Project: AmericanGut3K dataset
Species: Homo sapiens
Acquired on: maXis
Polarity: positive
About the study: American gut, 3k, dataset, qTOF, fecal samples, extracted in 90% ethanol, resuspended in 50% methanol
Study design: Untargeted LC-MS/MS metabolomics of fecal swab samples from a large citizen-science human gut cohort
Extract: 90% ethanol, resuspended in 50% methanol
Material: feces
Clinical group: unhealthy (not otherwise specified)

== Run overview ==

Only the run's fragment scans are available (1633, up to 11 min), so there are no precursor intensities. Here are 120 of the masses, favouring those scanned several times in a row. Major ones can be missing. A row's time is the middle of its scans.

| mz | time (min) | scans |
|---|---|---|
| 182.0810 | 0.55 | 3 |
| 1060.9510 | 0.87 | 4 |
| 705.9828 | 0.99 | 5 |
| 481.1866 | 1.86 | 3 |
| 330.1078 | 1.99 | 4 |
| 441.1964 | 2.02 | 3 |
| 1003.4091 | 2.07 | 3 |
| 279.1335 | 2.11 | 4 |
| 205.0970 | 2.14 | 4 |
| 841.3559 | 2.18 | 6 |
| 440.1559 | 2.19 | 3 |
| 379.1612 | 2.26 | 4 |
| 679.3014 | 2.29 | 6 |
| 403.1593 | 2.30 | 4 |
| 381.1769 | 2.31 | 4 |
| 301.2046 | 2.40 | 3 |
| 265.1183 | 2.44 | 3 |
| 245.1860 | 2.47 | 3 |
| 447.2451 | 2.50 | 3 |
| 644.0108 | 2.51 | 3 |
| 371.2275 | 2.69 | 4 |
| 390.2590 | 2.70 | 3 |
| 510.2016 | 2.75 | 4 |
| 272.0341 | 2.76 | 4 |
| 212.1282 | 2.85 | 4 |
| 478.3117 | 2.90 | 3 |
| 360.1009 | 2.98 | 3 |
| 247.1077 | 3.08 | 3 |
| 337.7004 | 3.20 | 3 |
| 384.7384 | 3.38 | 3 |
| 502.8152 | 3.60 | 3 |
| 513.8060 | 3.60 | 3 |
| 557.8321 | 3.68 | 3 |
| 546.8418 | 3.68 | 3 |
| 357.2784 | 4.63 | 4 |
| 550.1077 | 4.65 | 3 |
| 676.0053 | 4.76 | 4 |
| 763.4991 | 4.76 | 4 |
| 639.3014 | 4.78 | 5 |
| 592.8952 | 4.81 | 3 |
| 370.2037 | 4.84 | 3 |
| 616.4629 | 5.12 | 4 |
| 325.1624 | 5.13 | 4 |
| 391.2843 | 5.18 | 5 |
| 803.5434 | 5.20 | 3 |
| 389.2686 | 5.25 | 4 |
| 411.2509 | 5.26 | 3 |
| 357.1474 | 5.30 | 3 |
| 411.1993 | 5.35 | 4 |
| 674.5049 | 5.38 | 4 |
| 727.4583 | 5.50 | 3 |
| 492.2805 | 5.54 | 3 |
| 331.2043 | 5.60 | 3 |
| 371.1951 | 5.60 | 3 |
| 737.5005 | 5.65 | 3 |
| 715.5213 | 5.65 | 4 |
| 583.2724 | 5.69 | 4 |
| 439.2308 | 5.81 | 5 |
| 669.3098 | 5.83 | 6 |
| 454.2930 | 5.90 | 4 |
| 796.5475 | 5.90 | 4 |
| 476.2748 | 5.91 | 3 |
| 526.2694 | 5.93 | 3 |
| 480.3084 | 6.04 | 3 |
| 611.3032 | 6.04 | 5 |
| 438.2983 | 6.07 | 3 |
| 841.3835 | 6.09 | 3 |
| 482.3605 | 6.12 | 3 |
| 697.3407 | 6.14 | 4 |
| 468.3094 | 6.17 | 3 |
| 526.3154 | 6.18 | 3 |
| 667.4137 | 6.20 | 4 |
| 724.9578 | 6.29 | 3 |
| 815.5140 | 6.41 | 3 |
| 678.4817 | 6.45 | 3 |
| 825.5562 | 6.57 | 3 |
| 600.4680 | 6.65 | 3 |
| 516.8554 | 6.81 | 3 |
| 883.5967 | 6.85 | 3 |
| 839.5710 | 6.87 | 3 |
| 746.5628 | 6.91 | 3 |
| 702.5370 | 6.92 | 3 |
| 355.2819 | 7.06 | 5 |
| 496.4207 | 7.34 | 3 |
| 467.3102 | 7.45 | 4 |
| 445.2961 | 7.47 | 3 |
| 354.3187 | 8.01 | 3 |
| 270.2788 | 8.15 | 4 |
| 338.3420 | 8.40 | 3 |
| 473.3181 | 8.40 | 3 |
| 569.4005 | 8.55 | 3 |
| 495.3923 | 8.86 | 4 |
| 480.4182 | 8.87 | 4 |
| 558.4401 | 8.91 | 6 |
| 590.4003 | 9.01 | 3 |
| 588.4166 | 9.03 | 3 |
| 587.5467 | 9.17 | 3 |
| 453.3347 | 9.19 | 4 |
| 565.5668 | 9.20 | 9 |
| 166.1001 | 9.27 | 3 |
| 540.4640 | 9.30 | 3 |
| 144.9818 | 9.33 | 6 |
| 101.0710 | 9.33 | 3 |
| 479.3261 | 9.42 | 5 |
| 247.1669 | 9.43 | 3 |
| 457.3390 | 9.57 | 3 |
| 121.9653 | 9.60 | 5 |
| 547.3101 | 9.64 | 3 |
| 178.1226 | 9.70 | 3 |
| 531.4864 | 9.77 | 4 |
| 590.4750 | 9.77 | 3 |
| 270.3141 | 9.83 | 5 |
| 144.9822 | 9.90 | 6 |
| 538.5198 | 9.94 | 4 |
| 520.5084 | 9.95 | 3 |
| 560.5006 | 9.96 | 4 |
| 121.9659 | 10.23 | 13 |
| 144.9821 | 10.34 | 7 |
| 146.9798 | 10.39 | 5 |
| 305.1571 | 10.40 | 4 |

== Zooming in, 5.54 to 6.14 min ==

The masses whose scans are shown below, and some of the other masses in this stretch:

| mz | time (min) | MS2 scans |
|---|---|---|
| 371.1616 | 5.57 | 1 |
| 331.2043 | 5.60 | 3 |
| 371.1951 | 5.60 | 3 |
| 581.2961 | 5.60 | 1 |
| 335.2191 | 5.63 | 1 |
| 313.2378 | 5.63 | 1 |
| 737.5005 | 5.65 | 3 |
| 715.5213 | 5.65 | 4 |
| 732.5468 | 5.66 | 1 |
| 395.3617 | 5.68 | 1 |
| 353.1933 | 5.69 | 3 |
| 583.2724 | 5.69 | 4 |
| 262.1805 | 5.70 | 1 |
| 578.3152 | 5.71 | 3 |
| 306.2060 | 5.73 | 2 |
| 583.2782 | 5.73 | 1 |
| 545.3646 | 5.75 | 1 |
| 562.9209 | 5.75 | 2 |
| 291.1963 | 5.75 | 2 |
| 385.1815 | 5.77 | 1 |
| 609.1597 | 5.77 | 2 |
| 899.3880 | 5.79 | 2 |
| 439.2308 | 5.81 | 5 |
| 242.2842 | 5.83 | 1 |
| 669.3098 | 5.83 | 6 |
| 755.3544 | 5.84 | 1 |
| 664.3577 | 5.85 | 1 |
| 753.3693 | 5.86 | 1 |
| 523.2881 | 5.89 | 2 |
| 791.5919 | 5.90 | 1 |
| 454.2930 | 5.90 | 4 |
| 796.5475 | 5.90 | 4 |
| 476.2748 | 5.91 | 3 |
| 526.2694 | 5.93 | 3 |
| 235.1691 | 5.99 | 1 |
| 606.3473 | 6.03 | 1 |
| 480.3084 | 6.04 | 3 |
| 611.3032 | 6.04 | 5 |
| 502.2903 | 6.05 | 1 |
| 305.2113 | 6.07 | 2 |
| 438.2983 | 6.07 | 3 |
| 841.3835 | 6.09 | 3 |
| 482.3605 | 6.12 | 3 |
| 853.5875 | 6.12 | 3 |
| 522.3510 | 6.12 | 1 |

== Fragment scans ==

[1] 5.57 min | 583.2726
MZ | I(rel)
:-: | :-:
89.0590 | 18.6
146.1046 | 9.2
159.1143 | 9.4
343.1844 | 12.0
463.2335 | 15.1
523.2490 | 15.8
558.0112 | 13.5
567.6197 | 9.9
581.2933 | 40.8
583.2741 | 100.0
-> Tentative composition C29H43O12+. This scan alone may not settle the call.

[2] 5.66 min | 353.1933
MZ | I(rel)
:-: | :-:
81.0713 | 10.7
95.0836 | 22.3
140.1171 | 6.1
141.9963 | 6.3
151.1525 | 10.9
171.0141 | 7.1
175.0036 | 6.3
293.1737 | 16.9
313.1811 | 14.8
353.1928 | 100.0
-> Tentative composition C17H30NaO6+.

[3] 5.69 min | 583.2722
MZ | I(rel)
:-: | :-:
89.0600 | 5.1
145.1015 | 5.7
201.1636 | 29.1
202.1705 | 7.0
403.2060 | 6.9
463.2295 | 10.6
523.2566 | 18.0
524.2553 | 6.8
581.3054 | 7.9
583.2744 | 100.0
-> Precursor loses C6H12O6 to 403.2060. Small ions: 89.0600 C4H9O2+. Commonly read as 89.0600 (polyethylene glycol unit), though other structures fit. No formula scored well. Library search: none.

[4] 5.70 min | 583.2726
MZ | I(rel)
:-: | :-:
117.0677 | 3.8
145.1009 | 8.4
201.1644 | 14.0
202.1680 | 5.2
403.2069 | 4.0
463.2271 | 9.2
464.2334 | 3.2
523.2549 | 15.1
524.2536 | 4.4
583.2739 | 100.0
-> Precursor loses C6H12O6 to 403.2069. Small ions: 145.1009 C11H13+. No formula scored well. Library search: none.

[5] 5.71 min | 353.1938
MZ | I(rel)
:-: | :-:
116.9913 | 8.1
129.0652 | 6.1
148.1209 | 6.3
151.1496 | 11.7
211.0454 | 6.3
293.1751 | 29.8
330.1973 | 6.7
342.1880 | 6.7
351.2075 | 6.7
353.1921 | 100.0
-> Tentative composition C17H30NaO6+. This scan alone may not settle the call.

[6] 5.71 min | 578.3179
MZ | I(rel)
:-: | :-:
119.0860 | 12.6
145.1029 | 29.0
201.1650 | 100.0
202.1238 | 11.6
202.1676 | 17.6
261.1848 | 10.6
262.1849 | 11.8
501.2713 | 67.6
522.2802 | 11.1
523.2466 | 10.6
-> Tentative composition C27H48NO12+. This scan alone may not settle the call.

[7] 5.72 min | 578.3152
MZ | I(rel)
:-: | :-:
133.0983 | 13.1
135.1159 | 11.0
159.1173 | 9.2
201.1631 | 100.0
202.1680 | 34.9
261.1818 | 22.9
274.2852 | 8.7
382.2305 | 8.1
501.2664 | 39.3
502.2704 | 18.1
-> Tentative composition C27H48NO12+. This scan alone may not settle the call.
Peaks:
- 135.1159 = C10H15+
- 201.1631 = C15H21+
- 501.2664 = C25H41O10+ (loss of C2H7NO2)

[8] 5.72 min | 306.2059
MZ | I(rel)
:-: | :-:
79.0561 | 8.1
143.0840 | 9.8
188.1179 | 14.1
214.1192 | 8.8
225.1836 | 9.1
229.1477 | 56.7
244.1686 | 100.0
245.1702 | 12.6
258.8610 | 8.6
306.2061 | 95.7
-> Ion C18H28NO3+, likely [M+H]+ of C18H27NO3; structure open. This scan alone may not settle the call.
Peaks:
- 143.0840 = C11H11+
- 188.1179 = C13H16O+•
- 225.1836 = C14H25O2+ (loss of C4H3NO)
- 244.1686 = C16H22NO+ (loss of C2H6O2)
- 306.2061 = C18H28NO3+ precursor
Ranked candidates for C18H27NO3 [M+H]+:
- Droxypropine, CCC(=O)C1(c2ccccc2)CCN(CCOCCO)CC1 (0.42)
- not listed (0.58)

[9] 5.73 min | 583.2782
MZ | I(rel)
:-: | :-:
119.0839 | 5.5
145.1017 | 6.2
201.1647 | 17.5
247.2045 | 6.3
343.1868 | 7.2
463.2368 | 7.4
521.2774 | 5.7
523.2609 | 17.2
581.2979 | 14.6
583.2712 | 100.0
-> No formula scored well. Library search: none.

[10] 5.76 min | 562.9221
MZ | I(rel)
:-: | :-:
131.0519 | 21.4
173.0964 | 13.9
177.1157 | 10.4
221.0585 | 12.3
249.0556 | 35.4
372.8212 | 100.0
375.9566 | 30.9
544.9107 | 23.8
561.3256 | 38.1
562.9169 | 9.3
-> Precursor loses H2O to 544.9107. No formula scored well. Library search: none.

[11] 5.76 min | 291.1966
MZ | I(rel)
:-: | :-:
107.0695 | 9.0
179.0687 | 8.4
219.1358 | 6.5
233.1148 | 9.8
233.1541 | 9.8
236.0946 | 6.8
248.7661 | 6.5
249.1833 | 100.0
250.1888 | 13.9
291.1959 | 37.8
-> Composition C18H27O3+; not identified further. This scan alone may not settle the call.
Peaks:
- 107.0695 = C4H11O3+
- 179.0687 = C10H11O3+
- 249.1833 = C16H25O2+ (loss of C2H2O)
- 291.1959 = C18H27O3+ precursor
Ranked candidates for C18H26O3 [M+H]+:
- Octinoxate, CCCCC(CC)COC(=O)C=Cc1ccc(OC)cc1 (0.21)
- not listed (0.79)

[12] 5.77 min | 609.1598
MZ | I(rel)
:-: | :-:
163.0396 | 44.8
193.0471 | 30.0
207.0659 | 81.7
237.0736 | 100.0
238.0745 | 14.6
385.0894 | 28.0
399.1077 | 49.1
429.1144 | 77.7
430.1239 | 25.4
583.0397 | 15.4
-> Composition C31H29O13+; not identified further. This scan alone may not settle the call.

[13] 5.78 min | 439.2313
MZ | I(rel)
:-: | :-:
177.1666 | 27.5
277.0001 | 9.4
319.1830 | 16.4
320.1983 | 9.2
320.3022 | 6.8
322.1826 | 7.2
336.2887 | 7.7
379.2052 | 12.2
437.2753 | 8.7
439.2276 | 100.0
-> Tentative composition C21H36NaO8+. This scan alone may not settle the call.

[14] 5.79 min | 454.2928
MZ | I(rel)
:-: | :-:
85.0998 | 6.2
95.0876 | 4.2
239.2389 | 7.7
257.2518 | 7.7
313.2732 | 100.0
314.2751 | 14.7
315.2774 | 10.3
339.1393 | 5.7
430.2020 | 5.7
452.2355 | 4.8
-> Level 3: LPE 16:0 | C21H44NO7P | [M+H]+. The spectrum gives chain length, not branching or attachment site.
Peaks:
- 313.2732 = C19H37O3+

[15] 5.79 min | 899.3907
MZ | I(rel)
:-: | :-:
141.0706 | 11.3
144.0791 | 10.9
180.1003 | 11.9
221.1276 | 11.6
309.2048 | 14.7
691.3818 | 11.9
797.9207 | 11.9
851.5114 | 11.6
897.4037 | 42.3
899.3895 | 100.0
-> Tentative composition C41H64NaO20+. This scan alone may not settle the call.

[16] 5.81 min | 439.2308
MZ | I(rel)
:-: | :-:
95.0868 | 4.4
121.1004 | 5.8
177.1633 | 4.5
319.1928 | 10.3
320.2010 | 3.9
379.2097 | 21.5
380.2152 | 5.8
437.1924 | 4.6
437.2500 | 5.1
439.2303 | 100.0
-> Tentative composition C21H36NaO8+. This scan alone may not settle the call.

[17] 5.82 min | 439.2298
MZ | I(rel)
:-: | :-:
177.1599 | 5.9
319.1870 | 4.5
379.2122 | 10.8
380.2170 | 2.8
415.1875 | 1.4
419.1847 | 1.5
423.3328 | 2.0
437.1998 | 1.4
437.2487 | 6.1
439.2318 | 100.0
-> No formula scored well. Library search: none.

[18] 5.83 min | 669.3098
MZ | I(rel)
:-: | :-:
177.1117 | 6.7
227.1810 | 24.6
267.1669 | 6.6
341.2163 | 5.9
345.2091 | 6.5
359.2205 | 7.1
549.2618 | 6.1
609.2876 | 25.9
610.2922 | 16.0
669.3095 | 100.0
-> Tentative composition C31H50NaO14+. This scan alone may not settle the call.

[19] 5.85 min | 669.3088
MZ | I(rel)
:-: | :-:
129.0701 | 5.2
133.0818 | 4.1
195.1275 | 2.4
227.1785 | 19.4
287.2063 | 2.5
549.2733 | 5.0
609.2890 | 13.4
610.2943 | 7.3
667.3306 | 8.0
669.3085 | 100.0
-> Tentative composition C31H50NaO14+. This scan alone may not settle the call.
Peaks:
- 129.0701 = C10H9+
- 227.1785 = C17H23+
- 609.2890 = C31H45O12+
- 669.3085 = C31H50NaO14+ precursor

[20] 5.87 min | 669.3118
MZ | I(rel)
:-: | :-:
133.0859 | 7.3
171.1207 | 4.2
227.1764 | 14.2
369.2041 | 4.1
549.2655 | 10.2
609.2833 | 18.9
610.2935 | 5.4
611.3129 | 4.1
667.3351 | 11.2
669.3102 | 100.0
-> Tentative composition C31H50NaO14+. This scan alone may not settle the call.

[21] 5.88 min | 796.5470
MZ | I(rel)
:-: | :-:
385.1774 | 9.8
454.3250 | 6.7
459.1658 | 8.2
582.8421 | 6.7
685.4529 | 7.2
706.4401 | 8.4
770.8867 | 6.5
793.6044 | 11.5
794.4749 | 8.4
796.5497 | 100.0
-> Tentative composition C42H80NNaO9P+. Another ion of the same compound would help confirm this.

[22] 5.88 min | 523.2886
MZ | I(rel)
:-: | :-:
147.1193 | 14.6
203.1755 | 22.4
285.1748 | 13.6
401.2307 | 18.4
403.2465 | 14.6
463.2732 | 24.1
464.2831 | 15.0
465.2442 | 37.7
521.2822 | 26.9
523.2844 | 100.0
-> Tentative composition C26H44NaO9+. This scan alone may not settle the call.

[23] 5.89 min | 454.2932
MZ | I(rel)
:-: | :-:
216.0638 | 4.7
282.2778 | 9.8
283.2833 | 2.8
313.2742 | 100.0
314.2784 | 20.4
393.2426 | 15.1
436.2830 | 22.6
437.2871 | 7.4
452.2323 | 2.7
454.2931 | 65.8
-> LPE 16:0, C21H44NO7P, [M+H]+; lysophosphatidylethanolamine by its class-specific fragments.
Peaks:
- 282.2778 = C18H36NO+
- 454.2931 = C21H45NO7P+ precursor

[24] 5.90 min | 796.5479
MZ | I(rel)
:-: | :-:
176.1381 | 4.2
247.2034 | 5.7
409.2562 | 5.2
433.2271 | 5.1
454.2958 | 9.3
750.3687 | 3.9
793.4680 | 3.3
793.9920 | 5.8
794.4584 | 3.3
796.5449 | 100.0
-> Tentative composition C42H80NNaO9P+. Another ion of the same compound would help confirm this.

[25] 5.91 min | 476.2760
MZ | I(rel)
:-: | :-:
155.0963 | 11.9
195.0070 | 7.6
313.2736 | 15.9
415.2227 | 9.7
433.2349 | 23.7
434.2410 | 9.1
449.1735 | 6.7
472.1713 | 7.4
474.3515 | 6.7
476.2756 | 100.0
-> Elutes with scan 14, and the two masses fit one molecule, C21H44NO7P, as [M+H]+ there and [M+Na]+ here. That would make the ion C21H44NNaO7P+.

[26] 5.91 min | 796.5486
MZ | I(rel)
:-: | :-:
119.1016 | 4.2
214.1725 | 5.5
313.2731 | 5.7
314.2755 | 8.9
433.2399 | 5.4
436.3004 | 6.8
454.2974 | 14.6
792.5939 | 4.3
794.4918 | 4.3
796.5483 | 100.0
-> Tentative composition C44H79NO9P+.

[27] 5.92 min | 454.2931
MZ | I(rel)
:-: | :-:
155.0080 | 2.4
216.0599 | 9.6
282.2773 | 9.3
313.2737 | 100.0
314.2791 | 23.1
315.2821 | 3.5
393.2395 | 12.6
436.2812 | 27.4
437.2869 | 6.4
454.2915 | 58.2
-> lysophosphatidylethanolamine; LPE 16:0; C21H44NO7P; [M+H]+.
Peaks:
- 282.2773 = C18H36NO+
- 313.2737 = C19H37O3+
- 393.2395 = C19H38O6P+ (loss of C2H7NO)
- 436.2812 = C21H43NO6P+ (loss of H2O)
- 454.2915 = C21H45NO7P+ precursor

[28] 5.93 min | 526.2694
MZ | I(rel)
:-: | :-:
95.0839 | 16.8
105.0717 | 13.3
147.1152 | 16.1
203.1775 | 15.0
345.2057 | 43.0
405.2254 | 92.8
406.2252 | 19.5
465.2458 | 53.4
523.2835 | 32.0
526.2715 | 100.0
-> No formula scored well. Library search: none.

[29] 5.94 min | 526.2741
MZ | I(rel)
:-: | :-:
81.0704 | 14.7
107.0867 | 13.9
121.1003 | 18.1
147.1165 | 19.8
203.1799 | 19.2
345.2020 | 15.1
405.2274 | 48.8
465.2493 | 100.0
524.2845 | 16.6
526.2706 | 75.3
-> Small ions: 147.1165 C11H15+, 121.1003 C9H13+. No formula scored well. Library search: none.

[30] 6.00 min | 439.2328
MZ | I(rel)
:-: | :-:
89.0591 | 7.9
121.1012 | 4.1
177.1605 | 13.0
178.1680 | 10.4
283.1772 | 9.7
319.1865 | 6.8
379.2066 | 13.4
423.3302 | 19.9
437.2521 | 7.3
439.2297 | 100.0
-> Small ions: 121.1012 C9H13+, 89.0591 C4H9O2+. Commonly read as 89.0591 (polyethylene glycol unit), though other structures fit. No formula scored well. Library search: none.

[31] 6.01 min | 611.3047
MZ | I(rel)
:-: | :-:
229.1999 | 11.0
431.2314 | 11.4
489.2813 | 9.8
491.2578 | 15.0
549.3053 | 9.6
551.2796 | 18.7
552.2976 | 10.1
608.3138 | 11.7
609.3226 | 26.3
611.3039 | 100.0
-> Tentative composition C29H48NaO12+. This scan alone may not settle the call.

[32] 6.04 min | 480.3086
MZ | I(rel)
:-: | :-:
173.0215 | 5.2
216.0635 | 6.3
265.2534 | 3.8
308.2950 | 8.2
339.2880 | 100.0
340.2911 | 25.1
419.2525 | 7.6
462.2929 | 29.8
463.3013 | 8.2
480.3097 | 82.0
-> Fragments are those of a lysophosphatidylethanolamine. Mass fits LPE 18:1, C23H46NO7P, as [M+H]+.
Peaks:
- 308.2950 = C20H38NO+
- 339.2880 = C21H39O3+
- 419.2525 = C21H40O6P+ (loss of C2H7NO)
- 480.3097 = C23H47NO7P+ precursor

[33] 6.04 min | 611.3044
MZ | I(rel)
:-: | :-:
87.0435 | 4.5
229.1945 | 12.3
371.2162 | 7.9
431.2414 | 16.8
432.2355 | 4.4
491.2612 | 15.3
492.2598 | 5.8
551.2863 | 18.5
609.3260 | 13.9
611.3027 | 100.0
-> Tentative composition C29H48NaO12+. This scan alone may not settle the call.

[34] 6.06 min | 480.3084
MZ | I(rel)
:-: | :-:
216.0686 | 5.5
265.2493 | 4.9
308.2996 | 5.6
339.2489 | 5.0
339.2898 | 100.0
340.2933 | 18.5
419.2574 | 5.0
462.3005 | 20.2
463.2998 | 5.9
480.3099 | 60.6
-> [M+H]+ of LPE 18:1, C23H46NO7P (rule-based lipid annotation).
Peaks:
- 339.2898 = C21H39O3+
- 480.3099 = C23H47NO7P+ precursor

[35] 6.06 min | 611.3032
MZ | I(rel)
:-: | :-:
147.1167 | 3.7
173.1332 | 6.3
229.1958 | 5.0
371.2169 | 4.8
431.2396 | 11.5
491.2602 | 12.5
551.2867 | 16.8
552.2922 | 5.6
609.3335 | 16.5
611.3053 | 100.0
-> Precursor loses C6H12O6 to 431.2396. Small ions: 147.1167 C11H15+. No formula scored well. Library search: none.

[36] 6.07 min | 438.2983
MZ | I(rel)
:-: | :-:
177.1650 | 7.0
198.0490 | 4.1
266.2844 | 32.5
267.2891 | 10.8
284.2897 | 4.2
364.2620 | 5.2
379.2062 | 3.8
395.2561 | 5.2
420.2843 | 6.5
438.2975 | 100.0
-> Composition C21H45NO6P+; not identified further.
Peaks:
- 266.2844 = C18H36N+
- 395.2561 = C19H40O6P+ (loss of C2H5N)
- 420.2843 = C21H43NO5P+ (loss of H2O)
- 438.2975 = C21H45NO6P+ precursor

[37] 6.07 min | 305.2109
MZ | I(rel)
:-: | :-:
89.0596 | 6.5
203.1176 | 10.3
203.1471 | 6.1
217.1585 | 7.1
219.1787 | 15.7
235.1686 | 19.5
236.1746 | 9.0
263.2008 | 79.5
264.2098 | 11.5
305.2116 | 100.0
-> Ion C19H29O3+, likely [M+H]+ of C19H28O3; structure open. This scan alone may not settle the call.
Peaks:
- 217.1585 = C15H21O+ (loss of C4H8O2)
- 235.1686 = C15H23O2+ (loss of C4H6O)
- 263.2008 = C17H27O2+ (loss of C2H2O)
- 305.2116 = C19H29O3+ precursor

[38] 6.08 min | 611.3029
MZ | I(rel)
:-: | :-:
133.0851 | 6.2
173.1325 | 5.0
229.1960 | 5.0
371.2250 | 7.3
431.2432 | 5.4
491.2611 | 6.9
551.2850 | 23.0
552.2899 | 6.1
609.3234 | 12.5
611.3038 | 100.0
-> Tentative composition C29H48NaO12+.

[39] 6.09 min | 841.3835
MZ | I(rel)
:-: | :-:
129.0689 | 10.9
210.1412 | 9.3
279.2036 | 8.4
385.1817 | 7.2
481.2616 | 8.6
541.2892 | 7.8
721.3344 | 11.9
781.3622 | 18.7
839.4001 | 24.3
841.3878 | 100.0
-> Precursor loses C2H4O2 to 781.3622. Small ions: 129.0689 C10H9+. No formula scored well. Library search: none.

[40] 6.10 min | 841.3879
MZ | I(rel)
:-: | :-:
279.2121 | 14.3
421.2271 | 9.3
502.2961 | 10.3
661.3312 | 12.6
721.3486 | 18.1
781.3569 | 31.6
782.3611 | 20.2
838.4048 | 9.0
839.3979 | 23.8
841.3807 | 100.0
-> Tentative composition C41H54N8NaO10+. This scan alone may not settle the call.
Peaks:
- 279.2121 = C10H27N6O3+
- 721.3486 = C35H50N6NaO9+
- 782.3611 = C40H51N6NaO9+•
- 841.3807 = C41H54N8NaO10+ precursor

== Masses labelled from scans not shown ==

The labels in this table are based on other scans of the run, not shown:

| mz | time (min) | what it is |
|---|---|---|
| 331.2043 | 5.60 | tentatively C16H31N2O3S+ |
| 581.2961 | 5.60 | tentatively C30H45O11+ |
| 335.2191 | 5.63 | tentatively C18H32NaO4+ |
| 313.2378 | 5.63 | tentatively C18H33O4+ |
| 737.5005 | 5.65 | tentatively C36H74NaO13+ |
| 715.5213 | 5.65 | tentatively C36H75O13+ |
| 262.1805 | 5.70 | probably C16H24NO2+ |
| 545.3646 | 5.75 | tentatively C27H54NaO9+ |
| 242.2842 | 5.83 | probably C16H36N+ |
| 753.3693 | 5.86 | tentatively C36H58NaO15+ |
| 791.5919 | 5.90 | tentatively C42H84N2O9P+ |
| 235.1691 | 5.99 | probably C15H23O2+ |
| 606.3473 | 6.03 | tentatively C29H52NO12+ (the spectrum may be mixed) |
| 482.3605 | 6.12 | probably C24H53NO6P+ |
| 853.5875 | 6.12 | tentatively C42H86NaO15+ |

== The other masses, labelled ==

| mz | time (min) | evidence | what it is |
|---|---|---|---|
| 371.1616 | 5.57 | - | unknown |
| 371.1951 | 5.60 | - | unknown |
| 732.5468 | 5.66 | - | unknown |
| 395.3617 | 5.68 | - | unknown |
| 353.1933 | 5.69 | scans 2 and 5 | tentatively C17H30NaO6+ |
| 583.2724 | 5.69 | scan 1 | tentatively C29H43O12+ |
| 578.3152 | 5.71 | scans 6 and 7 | tentatively C27H48NO12+ |
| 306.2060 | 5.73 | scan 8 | probably C18H27NO3 [M+H]+ |
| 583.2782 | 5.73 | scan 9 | unknown |
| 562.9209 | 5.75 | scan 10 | unknown |
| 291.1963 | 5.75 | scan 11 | probably C18H27O3+ |
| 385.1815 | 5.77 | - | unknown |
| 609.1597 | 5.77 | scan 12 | probably C31H29O13+ |
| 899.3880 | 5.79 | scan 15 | tentatively C41H64NaO20+ |
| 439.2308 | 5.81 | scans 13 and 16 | tentatively C21H36NaO8+ |
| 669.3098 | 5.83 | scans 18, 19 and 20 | tentatively C31H50NaO14+ |
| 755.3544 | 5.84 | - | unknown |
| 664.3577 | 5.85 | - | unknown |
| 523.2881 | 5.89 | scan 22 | tentatively C26H44NaO9+ |
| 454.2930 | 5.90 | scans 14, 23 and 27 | LPE 16:0, C21H44NO7P [M+H]+ |
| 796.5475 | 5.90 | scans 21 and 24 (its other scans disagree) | tentatively C42H80NNaO9P+ |
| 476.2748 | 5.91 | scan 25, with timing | probably [M+Na]+ of the molecule that gives 454.2930 (LPE 16:0) |
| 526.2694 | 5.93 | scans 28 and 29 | unknown |
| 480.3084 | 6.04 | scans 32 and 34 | LPE 18:1, C23H46NO7P [M+H]+ |
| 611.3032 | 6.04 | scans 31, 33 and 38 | tentatively C29H48NaO12+ |
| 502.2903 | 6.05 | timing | probably [M+Na]+ of the molecule that gives 480.3084 (LPE 18:1) |
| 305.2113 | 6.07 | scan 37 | probably C19H28O3 [M+H]+ |
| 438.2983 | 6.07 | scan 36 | C21H45NO6P+ |
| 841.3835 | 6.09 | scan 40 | tentatively C41H54N8NaO10+ |
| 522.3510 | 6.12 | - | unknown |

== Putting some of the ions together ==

- At 5.90 min, 2 masses probably come from one molecule, LPE 16:0 (C21H44NO7P): 454.2930 [M+H]+ and 476.2748 [M+Na]+.
- At 6.04 min, 2 masses probably come from one molecule, LPE 18:1 (C23H46NO7P): 480.3084 [M+H]+ and 502.2903 [M+Na]+.